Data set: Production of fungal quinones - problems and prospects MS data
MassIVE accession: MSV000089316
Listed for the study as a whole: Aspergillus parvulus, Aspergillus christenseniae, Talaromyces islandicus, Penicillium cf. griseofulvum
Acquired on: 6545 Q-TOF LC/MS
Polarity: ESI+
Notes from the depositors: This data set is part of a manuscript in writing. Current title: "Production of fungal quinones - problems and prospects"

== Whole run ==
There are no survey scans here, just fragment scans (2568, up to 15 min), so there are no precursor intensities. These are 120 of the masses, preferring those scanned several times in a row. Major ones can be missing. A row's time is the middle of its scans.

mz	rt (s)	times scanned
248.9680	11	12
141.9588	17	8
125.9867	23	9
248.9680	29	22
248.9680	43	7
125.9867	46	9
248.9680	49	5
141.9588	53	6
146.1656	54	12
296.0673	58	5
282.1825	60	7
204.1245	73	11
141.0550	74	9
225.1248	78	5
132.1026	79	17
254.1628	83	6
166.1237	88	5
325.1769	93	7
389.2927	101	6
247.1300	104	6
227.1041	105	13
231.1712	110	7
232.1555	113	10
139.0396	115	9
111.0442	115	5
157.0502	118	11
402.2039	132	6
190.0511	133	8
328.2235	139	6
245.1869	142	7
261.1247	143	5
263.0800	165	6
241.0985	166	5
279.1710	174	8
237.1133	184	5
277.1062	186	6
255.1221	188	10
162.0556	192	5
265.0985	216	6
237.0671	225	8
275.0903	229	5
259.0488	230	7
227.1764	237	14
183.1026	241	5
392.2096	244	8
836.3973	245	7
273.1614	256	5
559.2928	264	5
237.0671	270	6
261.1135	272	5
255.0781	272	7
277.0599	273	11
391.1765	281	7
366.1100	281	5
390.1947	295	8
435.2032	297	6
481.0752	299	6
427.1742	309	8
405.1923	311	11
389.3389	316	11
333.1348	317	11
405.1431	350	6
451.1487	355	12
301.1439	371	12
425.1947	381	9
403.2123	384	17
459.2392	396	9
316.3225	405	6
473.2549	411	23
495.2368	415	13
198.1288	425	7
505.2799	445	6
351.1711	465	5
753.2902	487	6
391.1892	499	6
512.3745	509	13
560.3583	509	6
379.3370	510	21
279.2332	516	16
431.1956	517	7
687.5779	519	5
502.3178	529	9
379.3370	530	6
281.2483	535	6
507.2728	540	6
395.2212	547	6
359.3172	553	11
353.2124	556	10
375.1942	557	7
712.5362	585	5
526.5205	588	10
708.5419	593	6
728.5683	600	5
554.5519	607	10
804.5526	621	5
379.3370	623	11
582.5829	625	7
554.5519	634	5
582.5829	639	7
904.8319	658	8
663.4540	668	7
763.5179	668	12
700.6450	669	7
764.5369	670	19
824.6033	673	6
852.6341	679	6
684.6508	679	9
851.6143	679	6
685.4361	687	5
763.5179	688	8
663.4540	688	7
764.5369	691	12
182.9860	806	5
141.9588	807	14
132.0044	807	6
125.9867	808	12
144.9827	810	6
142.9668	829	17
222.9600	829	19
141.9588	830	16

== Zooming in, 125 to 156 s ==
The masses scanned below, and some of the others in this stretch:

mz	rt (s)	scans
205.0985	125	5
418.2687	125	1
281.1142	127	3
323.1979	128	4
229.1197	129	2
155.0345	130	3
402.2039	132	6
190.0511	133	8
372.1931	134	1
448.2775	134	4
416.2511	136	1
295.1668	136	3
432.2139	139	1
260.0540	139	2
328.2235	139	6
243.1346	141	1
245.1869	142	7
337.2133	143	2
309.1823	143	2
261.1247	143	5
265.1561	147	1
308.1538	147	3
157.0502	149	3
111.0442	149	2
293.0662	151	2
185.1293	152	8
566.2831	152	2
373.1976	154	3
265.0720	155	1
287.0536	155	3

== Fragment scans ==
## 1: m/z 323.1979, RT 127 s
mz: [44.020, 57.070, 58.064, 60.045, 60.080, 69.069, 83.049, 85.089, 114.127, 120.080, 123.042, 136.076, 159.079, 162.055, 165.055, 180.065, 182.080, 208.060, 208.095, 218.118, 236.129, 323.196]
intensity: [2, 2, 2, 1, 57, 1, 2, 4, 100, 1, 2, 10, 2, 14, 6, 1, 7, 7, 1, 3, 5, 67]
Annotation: The ion is C17H27N2O4+. Likely class: Carboxylic acids and derivatives.
Peaks:
60.080 C3H10N+
114.127 C7H16N+
136.076 C8H10NO+ (C9H17NO3 lost)
162.055 C9H8NO2+ (C8H19NO2 lost)
165.055 C9H9O3+ (C8H18N2O lost)
182.080 C9H12NO3+ (C8H15NO lost)
208.060 C10H10NO4+ (C7H17N lost)
323.196 C17H27N2O4+ (precursor)

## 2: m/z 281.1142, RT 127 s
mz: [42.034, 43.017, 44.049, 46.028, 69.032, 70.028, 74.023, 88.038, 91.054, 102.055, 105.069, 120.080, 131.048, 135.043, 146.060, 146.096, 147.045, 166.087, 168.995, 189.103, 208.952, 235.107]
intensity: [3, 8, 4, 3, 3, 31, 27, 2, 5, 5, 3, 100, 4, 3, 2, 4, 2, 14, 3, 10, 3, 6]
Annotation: C13H17N2O5+; most likely C13H16N2O5 as [M+H]+. No structure assigned.
Peaks:
43.017 C2H3O+
70.028 C3H4NO+
74.023 C2H4NO2+
91.054 C7H7+ (C6H10N2O5 lost)
102.055 C4H8NO2+ (C9H9NO3 lost)
120.080 C8H10N+ (C5H7NO5 lost)
131.048 C9H7O+ (C4H10N2O4 lost)
146.096 C10H12N+ (C3H5NO5 lost)
189.103 C11H13N2O+ (C2H4O4 lost)
235.107 C12H15N2O3+ (CH2O2 lost)
Possible structures for C13H16N2O5 [M+H]+ (probability):
beta-aspartyl-phenylalanine, NC(CC(=O)NC(Cc1ccccc1)C(=O)O)C(=O)O (0.19)
Asp-Phe, NC(CC(=O)O)C(=O)NC(Cc1ccccc1)C(=O)O (0.06)
none of these (0.75)

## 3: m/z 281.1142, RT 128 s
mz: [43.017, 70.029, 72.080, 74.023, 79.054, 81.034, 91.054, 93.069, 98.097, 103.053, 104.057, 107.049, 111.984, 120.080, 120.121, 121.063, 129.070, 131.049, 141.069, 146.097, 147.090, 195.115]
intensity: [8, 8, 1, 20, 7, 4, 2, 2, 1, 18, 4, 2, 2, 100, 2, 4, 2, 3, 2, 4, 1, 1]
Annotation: Formula C13H16N2O5, ion [M+H]+. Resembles Asp-Phe (OC(=O)C(Cc1ccccc1)N=C(O)C(N)CC(=O)O) but not peak for peak; possibly an isomer. Belongs to Carboxylic acids and derivatives.
Peaks:
43.017 C2H3O+
70.029 C3H4NO+
79.054 C6H7+
91.054 C7H7+ (C6H10N2O5 lost)
93.069 C7H9+ (C6H8N2O5 lost)
103.053 C8H7+ (C5H10N2O5 lost)
107.049 C7H7O+ (C6H10N2O4 lost)
120.080 C8H10N+ (C5H7NO5 lost)
129.070 C10H9+ (C3H8N2O5 lost)
131.049 C9H7O+ (C4H10N2O4 lost)

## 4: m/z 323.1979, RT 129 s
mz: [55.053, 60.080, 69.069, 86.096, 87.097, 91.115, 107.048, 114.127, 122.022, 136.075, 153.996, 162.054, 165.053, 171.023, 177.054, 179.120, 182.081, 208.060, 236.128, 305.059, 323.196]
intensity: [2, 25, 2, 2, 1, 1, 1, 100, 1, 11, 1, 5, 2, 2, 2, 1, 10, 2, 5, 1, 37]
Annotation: The ion is C17H27N2O4+. Likely class: Carboxylic acids and derivatives.
Peaks:
60.080 C3H10N+
114.127 C7H16N+
136.075 C8H10NO+ (C9H17NO3 lost)
162.054 C9H8NO2+ (C8H19NO2 lost)
182.081 C9H12NO3+ (C8H15NO lost)
236.128 C13H18NO3+ (C4H9NO lost)
323.196 C17H27N2O4+ (precursor)

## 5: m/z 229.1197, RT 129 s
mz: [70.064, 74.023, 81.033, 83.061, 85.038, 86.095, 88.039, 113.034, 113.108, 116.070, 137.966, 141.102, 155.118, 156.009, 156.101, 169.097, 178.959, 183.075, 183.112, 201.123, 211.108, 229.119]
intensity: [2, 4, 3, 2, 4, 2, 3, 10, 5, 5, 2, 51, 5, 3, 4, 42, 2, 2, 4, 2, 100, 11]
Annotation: C10H17N2O4+; most likely C10H16N2O4 as [M+H]+. No structure assigned. Likely class: Carboxylic acids and derivatives.
Peaks:
74.023 C2H4NO2+ (C8H13NO2 lost)
85.038 C3H5N2O+ (C7H12O3 lost)
113.034 C4H5N2O2+ (C6H12O2 lost)
113.108 C6H13N2+ (C4H4O4 lost)
116.070 C5H10NO2+ (C5H7NO2 lost)
141.102 C7H13N2O+ (C3H4O3 lost)
155.118 C8H15N2O+ (C2H2O3 lost)
169.097 C8H13N2O2+ (C2H4O2 lost)
211.108 C10H15N2O3+ (H2O lost)
229.119 C10H17N2O4+ (precursor)
Possible structures for C10H16N2O4 [M+H]+ (probability):
CC(C)CC1NC(=O)C(CC(=O)O)NC1=O (0.17)
2-(5-butan-2-yl-3,6-dioxopiperazin-2-yl)acetic acid, CCC(C)C1NC(=O)C(CC(=O)O)NC1=O (in silico) (0.04)
none of these (0.79)

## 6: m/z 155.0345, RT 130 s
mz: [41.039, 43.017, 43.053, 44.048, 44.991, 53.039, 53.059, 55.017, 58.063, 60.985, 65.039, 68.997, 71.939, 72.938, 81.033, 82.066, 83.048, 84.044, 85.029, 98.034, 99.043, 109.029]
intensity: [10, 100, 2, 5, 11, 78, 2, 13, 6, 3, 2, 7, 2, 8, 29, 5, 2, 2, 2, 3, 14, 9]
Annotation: C7H7O4+; most likely C7H6O4 as [M+H]+. No structure assigned.
Peaks:
41.039 C3H5+ (C4H2O4 lost)
43.017 C2H3O+ (C5H4O3 lost)
53.039 C4H5+ (C3H2O4 lost)
55.017 C3H3O+ (C4H4O3 lost)
68.997 C3HO2+ (C4H6O2 lost)
81.033 C5H5O+ (C2H2O3 lost)
99.043 C5H7O2+ (C2O2 lost)
109.029 C6H5O2+ (CH2O2 lost)
Possible structures for C7H6O4 [M+H]+ (probability):
Terreic acid, CC1=C(O)C(=O)C2OC2C1=O (0.06)
patulin, O=C1C=C2C(=CCOC2O)O1 (0.05)
none of these (0.89)

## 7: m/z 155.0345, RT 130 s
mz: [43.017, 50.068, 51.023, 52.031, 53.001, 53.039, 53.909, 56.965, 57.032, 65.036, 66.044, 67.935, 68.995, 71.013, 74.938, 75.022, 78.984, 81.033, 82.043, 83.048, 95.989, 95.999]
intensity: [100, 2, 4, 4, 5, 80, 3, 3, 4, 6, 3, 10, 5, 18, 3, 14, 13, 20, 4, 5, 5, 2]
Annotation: C7H7O4+; most likely C7H6O4 as [M+H]+. No structure assigned.
Peaks:
43.017 C2H3O+ (C5H4O3 lost)
53.039 C4H5+ (C3H2O4 lost)
71.013 C3H3O2+ (C4H4O2 lost)
81.033 C5H5O+ (C2H2O3 lost)
83.048 C5H7O+ (C2O3 lost)
Possible structures for C7H6O4 [M+H]+ (probability):
3-methyl-4-oxopyran-2-carboxylic acid, Cc1c(C(=O)O)occc1=O (0.23)
Cc1occc(=O)c1C(=O)O (in silico) (0.09)
2-acetyl-3-hydroxypyran-4-one, CC(=O)c1occc(=O)c1O (0.05)
none of these (0.63)

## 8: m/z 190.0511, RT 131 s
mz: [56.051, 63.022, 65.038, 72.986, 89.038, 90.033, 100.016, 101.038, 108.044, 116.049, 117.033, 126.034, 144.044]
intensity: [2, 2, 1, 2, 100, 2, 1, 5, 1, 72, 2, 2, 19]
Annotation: C10H7NO3, seen as [M+H]+. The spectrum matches Kynurenic acid, O=C(O)c1cc(=O)c2ccccc2[nH]1 (MSI level 2). (Organoheterocyclic compounds / Quinolines and derivatives).
Peaks:
63.022 C5H3+ (C5H5NO3 lost)
65.038 C5H5+ (C5H3NO3 lost)
89.038 C7H5+ (C3H3NO3 lost)
90.033 C6H4N+ (C4H4O3 lost)
101.038 C8H5+ (C2H3NO3 lost)
116.049 C8H6N+ (C2H2O3 lost)
144.044 C9H6NO+ (CH2O2 lost)

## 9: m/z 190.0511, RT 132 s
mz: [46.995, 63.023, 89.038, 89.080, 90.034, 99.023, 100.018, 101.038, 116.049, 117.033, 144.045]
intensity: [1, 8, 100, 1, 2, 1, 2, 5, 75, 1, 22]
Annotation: [M+H]+, C10H7NO3, O=C(O)c1cc(=O)c2ccccc2[nH]1, Kynurenic acid [level 2].
Peaks:
63.023 C5H3+ (C5H5NO3 lost)
89.038 C7H5+ (C3H3NO3 lost)
90.034 C6H4N+ (C4H4O3 lost)
101.038 C8H5+ (C2H3NO3 lost)
116.049 C8H6N+ (C2H2O3 lost)
144.045 C9H6NO+ (CH2O2 lost)

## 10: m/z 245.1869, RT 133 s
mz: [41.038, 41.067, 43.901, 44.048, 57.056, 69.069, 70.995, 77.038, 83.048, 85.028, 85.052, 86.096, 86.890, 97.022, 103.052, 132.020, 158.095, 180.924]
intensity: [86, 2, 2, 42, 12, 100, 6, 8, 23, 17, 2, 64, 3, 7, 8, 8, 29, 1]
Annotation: C12H25N2O3+; most likely C12H24N2O3 as [M+H]+. No structure assigned.
Peaks:
41.038 C3H5+
44.048 C2H6N+
69.069 C5H9+ (C7H16N2O3 lost)
77.038 C6H5+
83.048 C5H7O+ (C7H18N2O2 lost)
85.028 C4H5O2+ (C8H20N2O lost)
86.096 C5H12N+ (C7H13NO3 lost)

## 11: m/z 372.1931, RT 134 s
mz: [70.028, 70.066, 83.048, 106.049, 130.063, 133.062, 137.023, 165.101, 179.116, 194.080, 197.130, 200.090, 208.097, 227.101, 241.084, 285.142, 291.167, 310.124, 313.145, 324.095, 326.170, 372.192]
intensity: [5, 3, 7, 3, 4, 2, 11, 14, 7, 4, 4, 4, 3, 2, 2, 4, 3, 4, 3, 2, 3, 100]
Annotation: Fragments with one fitting formula: 106.049 C3H8NO3+, 70.066 C4H8N+, 70.028 C3H4NO+.

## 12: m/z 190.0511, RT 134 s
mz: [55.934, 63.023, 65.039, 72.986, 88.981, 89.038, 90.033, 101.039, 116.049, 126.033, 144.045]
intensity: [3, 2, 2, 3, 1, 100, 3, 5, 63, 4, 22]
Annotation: [M+H]+, C10H7NO3, [nH]1c(C(=O)O)cc(=O)c2ccccc12, Kynurenic acid [level 2]. (Organoheterocyclic compounds / Quinolines and derivatives).
Peaks:
63.023 C5H3+ (C5H5NO3 lost)
65.039 C5H5+ (C5H3NO3 lost)
89.038 C7H5+ (C3H3NO3 lost)
90.033 C6H4N+ (C4H4O3 lost)
101.039 C8H5+ (C2H3NO3 lost)
116.049 C8H6N+ (C2H2O3 lost)
144.045 C9H6NO+ (CH2O2 lost)

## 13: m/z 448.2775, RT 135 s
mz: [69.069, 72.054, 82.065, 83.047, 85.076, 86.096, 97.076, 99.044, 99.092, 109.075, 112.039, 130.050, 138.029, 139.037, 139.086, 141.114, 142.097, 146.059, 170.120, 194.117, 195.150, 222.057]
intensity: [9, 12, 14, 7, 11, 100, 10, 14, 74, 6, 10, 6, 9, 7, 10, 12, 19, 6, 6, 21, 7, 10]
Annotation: Fragments with one fitting formula: 138.029 C5H4N3O2+, 130.050 C5H8NO3+, 112.039 C5H6NO2+, 99.092 C5H11N2+, 99.044 C5H7O2+, 97.076 C5H9N2+, 86.096 C5H12N+, 85.076 C4H9N2+, 82.065 C5H8N+, 72.054 C2H6N3+, 69.069 C5H9+.

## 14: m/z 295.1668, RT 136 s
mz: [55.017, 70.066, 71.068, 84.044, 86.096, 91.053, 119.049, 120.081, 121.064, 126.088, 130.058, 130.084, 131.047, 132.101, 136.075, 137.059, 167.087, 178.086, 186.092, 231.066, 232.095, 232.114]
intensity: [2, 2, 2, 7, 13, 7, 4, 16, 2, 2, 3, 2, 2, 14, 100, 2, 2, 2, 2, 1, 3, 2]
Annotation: [M+H]+ of C15H22N2O4. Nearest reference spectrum H-Tyr-Leu-OH, CC(C)CC(NC(=O)C(N)Cc1ccc(O)cc1)C(=O)O; the fit is partial, so an isomer is as likely. Ambiguous: H-Tyr-Ile-OH (CCC(C)C(NC(=O)C(N)Cc1ccc(O)cc1)C(=O)O) fits too. Compound class: Organic acids and derivatives > Carboxylic acids and derivatives.
Peaks:
70.066 C4H8N+
84.044 C4H6NO+
86.096 C5H12N+
91.053 C7H7+
119.049 C8H7O+ (C7H16N2O3 lost)
120.081 C8H10N+ (C7H13NO4 lost)
121.064 C8H9O+ (C7H14N2O3 lost)
132.101 C6H14NO2+ (C9H9NO2 lost)
136.075 C8H10NO+ (C7H13NO3 lost)

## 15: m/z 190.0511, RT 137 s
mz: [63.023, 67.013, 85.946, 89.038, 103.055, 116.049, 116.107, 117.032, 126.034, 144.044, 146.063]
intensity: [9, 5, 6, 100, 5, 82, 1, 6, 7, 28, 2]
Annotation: [M+H]+, C10H7NO3, O=C(O)c1cc(=O)c2ccccc2[nH]1, Kynurenic acid [level 2]. Belongs to Quinolines and derivatives.
Peaks:
63.023 C5H3+ (C5H5NO3 lost)
89.038 C7H5+ (C3H3NO3 lost)
116.049 C8H6N+ (C2H2O3 lost)
144.044 C9H6NO+ (CH2O2 lost)

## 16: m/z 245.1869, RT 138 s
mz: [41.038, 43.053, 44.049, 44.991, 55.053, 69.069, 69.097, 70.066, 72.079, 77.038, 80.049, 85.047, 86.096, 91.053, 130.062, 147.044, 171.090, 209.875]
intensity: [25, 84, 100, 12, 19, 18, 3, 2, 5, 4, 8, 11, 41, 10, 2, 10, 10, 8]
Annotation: Formula C12H24N2O3, ion [M+H]+. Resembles Leucylleucine (CC(C)CC(N)C(O)=NC(CC(C)C)C(=O)O) but not peak for peak; possibly an isomer.
Peaks:
41.038 C3H5+
43.053 C3H7+
44.049 C2H6N+
69.069 C5H9+ (C7H16N2O3 lost)
86.096 C5H12N+ (C7H13NO3 lost)

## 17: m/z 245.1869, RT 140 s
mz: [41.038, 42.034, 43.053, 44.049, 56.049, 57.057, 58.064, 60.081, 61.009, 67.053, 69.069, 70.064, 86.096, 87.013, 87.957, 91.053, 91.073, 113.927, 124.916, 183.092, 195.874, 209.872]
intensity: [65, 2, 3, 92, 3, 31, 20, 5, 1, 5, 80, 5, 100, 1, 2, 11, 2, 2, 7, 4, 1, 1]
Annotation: C12H25N2O3+; most likely C12H24N2O3 as [M+H]+. No structure assigned. Likely class: Carboxylic acids and derivatives.
Peaks:
41.038 C3H5+
44.049 C2H6N+
58.064 C3H8N+ (C9H17NO3 lost)
60.081 C3H10N+ (C9H15NO3 lost)
67.053 C5H7+ (C7H18N2O3 lost)
69.069 C5H9+ (C7H16N2O3 lost)
70.064 C4H8N+ (C8H17NO3 lost)
86.096 C5H12N+ (C7H13NO3 lost)
91.053 C7H7+

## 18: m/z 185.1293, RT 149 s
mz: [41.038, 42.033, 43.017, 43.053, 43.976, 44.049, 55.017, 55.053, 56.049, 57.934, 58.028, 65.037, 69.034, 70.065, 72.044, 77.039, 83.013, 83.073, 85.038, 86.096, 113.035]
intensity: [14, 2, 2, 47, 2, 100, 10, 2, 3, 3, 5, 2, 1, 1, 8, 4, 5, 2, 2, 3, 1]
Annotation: C9H17N2O2+; most likely C9H16N2O2 as [M+H]+. No structure assigned. Likely class: Carboxylic acids and derivatives.
Peaks:
41.038 C3H5+ (C6H12N2O2 lost)
43.053 C3H7+ (C6H10N2O2 lost)
44.049 C2H6N+ (C7H11NO2 lost)
55.017 C3H3O+ (C6H14N2O lost)
58.028 C2H4NO+ (C7H13NO lost)
72.044 C3H6NO+ (C6H11NO lost)
83.013 C4H3O2+ (C5H14N2 lost)

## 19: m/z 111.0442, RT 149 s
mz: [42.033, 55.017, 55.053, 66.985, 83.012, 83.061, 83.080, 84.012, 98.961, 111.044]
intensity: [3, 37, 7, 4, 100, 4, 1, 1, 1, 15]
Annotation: Ion formula probably C6H7O2+.
Peaks:
55.017 C3H3O+ (C3H4O lost)
55.053 C4H7+ (C2O2 lost)
83.012 C4H3O2+ (C2H4 lost)
111.044 C6H7O2+ (precursor)

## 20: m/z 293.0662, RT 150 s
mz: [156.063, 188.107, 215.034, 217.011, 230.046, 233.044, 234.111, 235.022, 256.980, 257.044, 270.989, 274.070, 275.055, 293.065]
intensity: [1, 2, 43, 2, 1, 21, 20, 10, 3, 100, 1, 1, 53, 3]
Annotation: C14H13O7+; most likely C14H12O7 as [M+H]+. No structure assigned.
Peaks:
215.034 C12H7O4+ (C2H6O3 lost)
233.044 C12H9O5+ (C2H4O2 lost)
235.022 C11H7O6+ (C3H6O lost)
257.044 C14H9O5+ (2 H2O lost)
275.055 C14H11O6+ (H2O lost)
293.065 C14H13O7+ (precursor)
Possible structures for C14H12O7 [M+H]+ (probability):
CC(=O)CC(O)c1coc2cc(O)cc(C(=O)O)c2c1=O (0.17)
none of these (0.83)

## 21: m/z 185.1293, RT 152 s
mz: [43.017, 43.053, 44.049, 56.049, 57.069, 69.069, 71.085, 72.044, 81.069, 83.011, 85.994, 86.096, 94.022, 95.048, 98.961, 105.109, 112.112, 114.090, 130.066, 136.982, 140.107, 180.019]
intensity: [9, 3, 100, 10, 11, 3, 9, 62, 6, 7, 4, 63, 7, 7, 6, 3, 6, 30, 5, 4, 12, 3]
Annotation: The ion is C9H17N2O2+.
Peaks:
43.017 C2H3O+ (C7H14N2O lost)
44.049 C2H6N+ (C7H11NO2 lost)
56.049 C3H6N+ (C6H11NO2 lost)
57.069 C4H9+ (C5H8N2O2 lost)
71.085 C5H11+ (C4H6N2O2 lost)
72.044 C3H6NO+ (C6H11NO lost)
81.069 C6H9+ (C3H8N2O2 lost)
83.011 C4H3O2+ (C5H14N2 lost)
86.096 C5H12N+ (C4H5NO2 lost)
95.048 C6H7O+ (C3H10N2O lost)
112.112 C7H14N+ (C2H3NO2 lost)
114.090 C6H12NO+ (C3H5NO lost)
140.107 C8H14NO+ (CH3NO lost)

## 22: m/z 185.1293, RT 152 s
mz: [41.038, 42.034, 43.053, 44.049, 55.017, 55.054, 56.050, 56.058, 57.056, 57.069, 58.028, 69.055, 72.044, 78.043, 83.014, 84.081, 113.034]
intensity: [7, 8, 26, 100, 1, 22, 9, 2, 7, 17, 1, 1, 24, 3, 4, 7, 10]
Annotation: C9H17N2O2+; most likely C9H16N2O2 as [M+H]+. No structure assigned. Likely class: Carboxylic acids and derivatives.
Peaks:
41.038 C3H5+ (C6H12N2O2 lost)
42.034 C2H4N+ (C7H13NO2 lost)
43.053 C3H7+ (C6H10N2O2 lost)
44.049 C2H6N+ (C7H11NO2 lost)
55.054 C4H7+ (C5H10N2O2 lost)
56.050 C3H6N+ (C6H11NO2 lost)
57.069 C4H9+ (C5H8N2O2 lost)
72.044 C3H6NO+ (C6H11NO lost)
83.014 C4H3O2+ (C5H14N2 lost)
84.081 C5H10N+ (C4H7NO2 lost)
113.034 C4H5N2O2+ (C5H12 lost)

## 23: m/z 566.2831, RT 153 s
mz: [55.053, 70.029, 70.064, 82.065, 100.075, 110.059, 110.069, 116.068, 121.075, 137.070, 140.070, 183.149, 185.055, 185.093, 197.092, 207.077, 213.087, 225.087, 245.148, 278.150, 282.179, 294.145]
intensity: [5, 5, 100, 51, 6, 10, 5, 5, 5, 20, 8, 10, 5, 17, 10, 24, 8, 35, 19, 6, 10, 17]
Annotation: Fragments with one fitting formula: 82.065 C5H8N+, 70.064 C4H8N+.

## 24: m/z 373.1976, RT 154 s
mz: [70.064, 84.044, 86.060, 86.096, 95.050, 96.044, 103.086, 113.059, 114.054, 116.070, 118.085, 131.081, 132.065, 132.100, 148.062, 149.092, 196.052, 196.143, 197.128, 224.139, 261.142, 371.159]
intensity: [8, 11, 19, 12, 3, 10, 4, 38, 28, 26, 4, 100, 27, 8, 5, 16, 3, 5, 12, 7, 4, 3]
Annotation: C17H29N2O7+; most likely C17H28N2O7 as [M+H]+. No structure assigned. Likely class: Carboxylic acids and derivatives.
Peaks:
84.044 C4H6NO+
86.060 C4H8NO+
86.096 C5H12N+
96.044 C5H6NO+
113.059 C6H9O2+
114.054 C5H8NO2+
116.070 C5H10NO2+
118.085 C5H12NO2+
131.081 C5H11N2O2+
132.065 C5H10NO3+
132.100 C6H14NO2+
149.092 C5H13N2O3+
197.128 C10H17N2O2+ (C7H12O5 lost)
261.142 C11H21N2O5+ (C6H8O2 lost)
Possible structures for C17H28N2O7 [M+H]+ (probability):
CC(=CC(=O)N(O)CCCC(N)C(=O)OCCC(C)=CC(=O)O)CCO (in silico) (0.15)
CC(=CC(=O)OCCC(C)=CC(=O)N(O)CCCC(N)C(=O)O)CCO (in silico) (0.03)
none of these (0.82)

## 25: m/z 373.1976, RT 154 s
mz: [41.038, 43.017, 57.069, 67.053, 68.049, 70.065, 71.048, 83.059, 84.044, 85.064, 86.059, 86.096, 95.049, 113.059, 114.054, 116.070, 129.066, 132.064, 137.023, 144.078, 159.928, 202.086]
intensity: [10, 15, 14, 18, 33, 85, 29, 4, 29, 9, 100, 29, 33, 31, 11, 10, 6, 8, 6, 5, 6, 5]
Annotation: C17H29N2O7+; most likely C17H28N2O7 as [M+H]+. No structure assigned. Likely class: Carboxylic acids and derivatives. This scan alone may not settle the call.
Peaks:
41.038 C3H5+
43.017 C2H3O+
57.069 C4H9+
67.053 C5H7+
68.049 C4H6N+
70.065 C4H8N+
71.048 C4H7O+
84.044 C4H6NO+
85.064 C5H9O+
86.059 C4H8NO+
86.096 C5H12N+
95.049 C6H7O+
113.059 C6H9O2+
114.054 C5H8NO2+
116.070 C5H10NO2+
129.066 C5H9N2O2+
132.064 C5H10NO3+
137.023 C7H5O3+
202.086 C12H12NO2+
Possible structures for C17H28N2O7 [M+H]+ (probability):
CC(=CC(=O)N(O)CCCC(N)C(=O)OCCC(C)=CC(=O)O)CCO (in silico) (0.12)
none of these (0.88)

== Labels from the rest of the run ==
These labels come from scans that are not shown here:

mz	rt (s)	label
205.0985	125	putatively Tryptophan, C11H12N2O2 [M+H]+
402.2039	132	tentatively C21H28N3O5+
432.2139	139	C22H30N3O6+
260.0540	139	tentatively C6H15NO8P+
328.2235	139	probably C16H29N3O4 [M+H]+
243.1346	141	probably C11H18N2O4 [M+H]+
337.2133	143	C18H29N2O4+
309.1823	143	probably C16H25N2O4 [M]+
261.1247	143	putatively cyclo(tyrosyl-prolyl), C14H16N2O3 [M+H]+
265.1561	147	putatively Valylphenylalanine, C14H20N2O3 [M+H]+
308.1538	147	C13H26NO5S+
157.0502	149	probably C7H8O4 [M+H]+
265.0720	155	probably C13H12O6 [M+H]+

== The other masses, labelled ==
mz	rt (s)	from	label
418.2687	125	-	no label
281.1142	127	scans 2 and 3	tentatively Asp-Phe or an isomer, C13H16N2O5 [M+H]+
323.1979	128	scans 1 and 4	C17H27N2O4+
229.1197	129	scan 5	probably C10H16N2O4 [M+H]+
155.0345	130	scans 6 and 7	probably C7H6O4 [M+H]+
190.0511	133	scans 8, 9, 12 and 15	putatively Kynurenic acid, C10H7NO3 [M+H]+
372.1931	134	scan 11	no label
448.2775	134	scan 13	no label
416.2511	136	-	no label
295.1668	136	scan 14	tentatively H-Tyr-Leu-OH or an isomer, C15H22N2O4 [M+H]+
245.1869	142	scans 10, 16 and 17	tentatively Leucylleucine or an isomer, C12H24N2O3 [M+H]+
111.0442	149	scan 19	tentatively C6H7O2+
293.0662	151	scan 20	probably C14H12O7 [M+H]+
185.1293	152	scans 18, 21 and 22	probably C9H16N2O2 [M+H]+
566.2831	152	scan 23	no label
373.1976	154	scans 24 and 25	probably C17H28N2O7 [M+H]+
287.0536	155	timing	probably [M+Na]+ of the molecule that gives 265.0720 (C13H12O6)

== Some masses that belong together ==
- At 155 s, 2 masses probably come from one molecule, C13H12O6: 265.0720 [M+H]+ and 287.0536 [M+Na]+.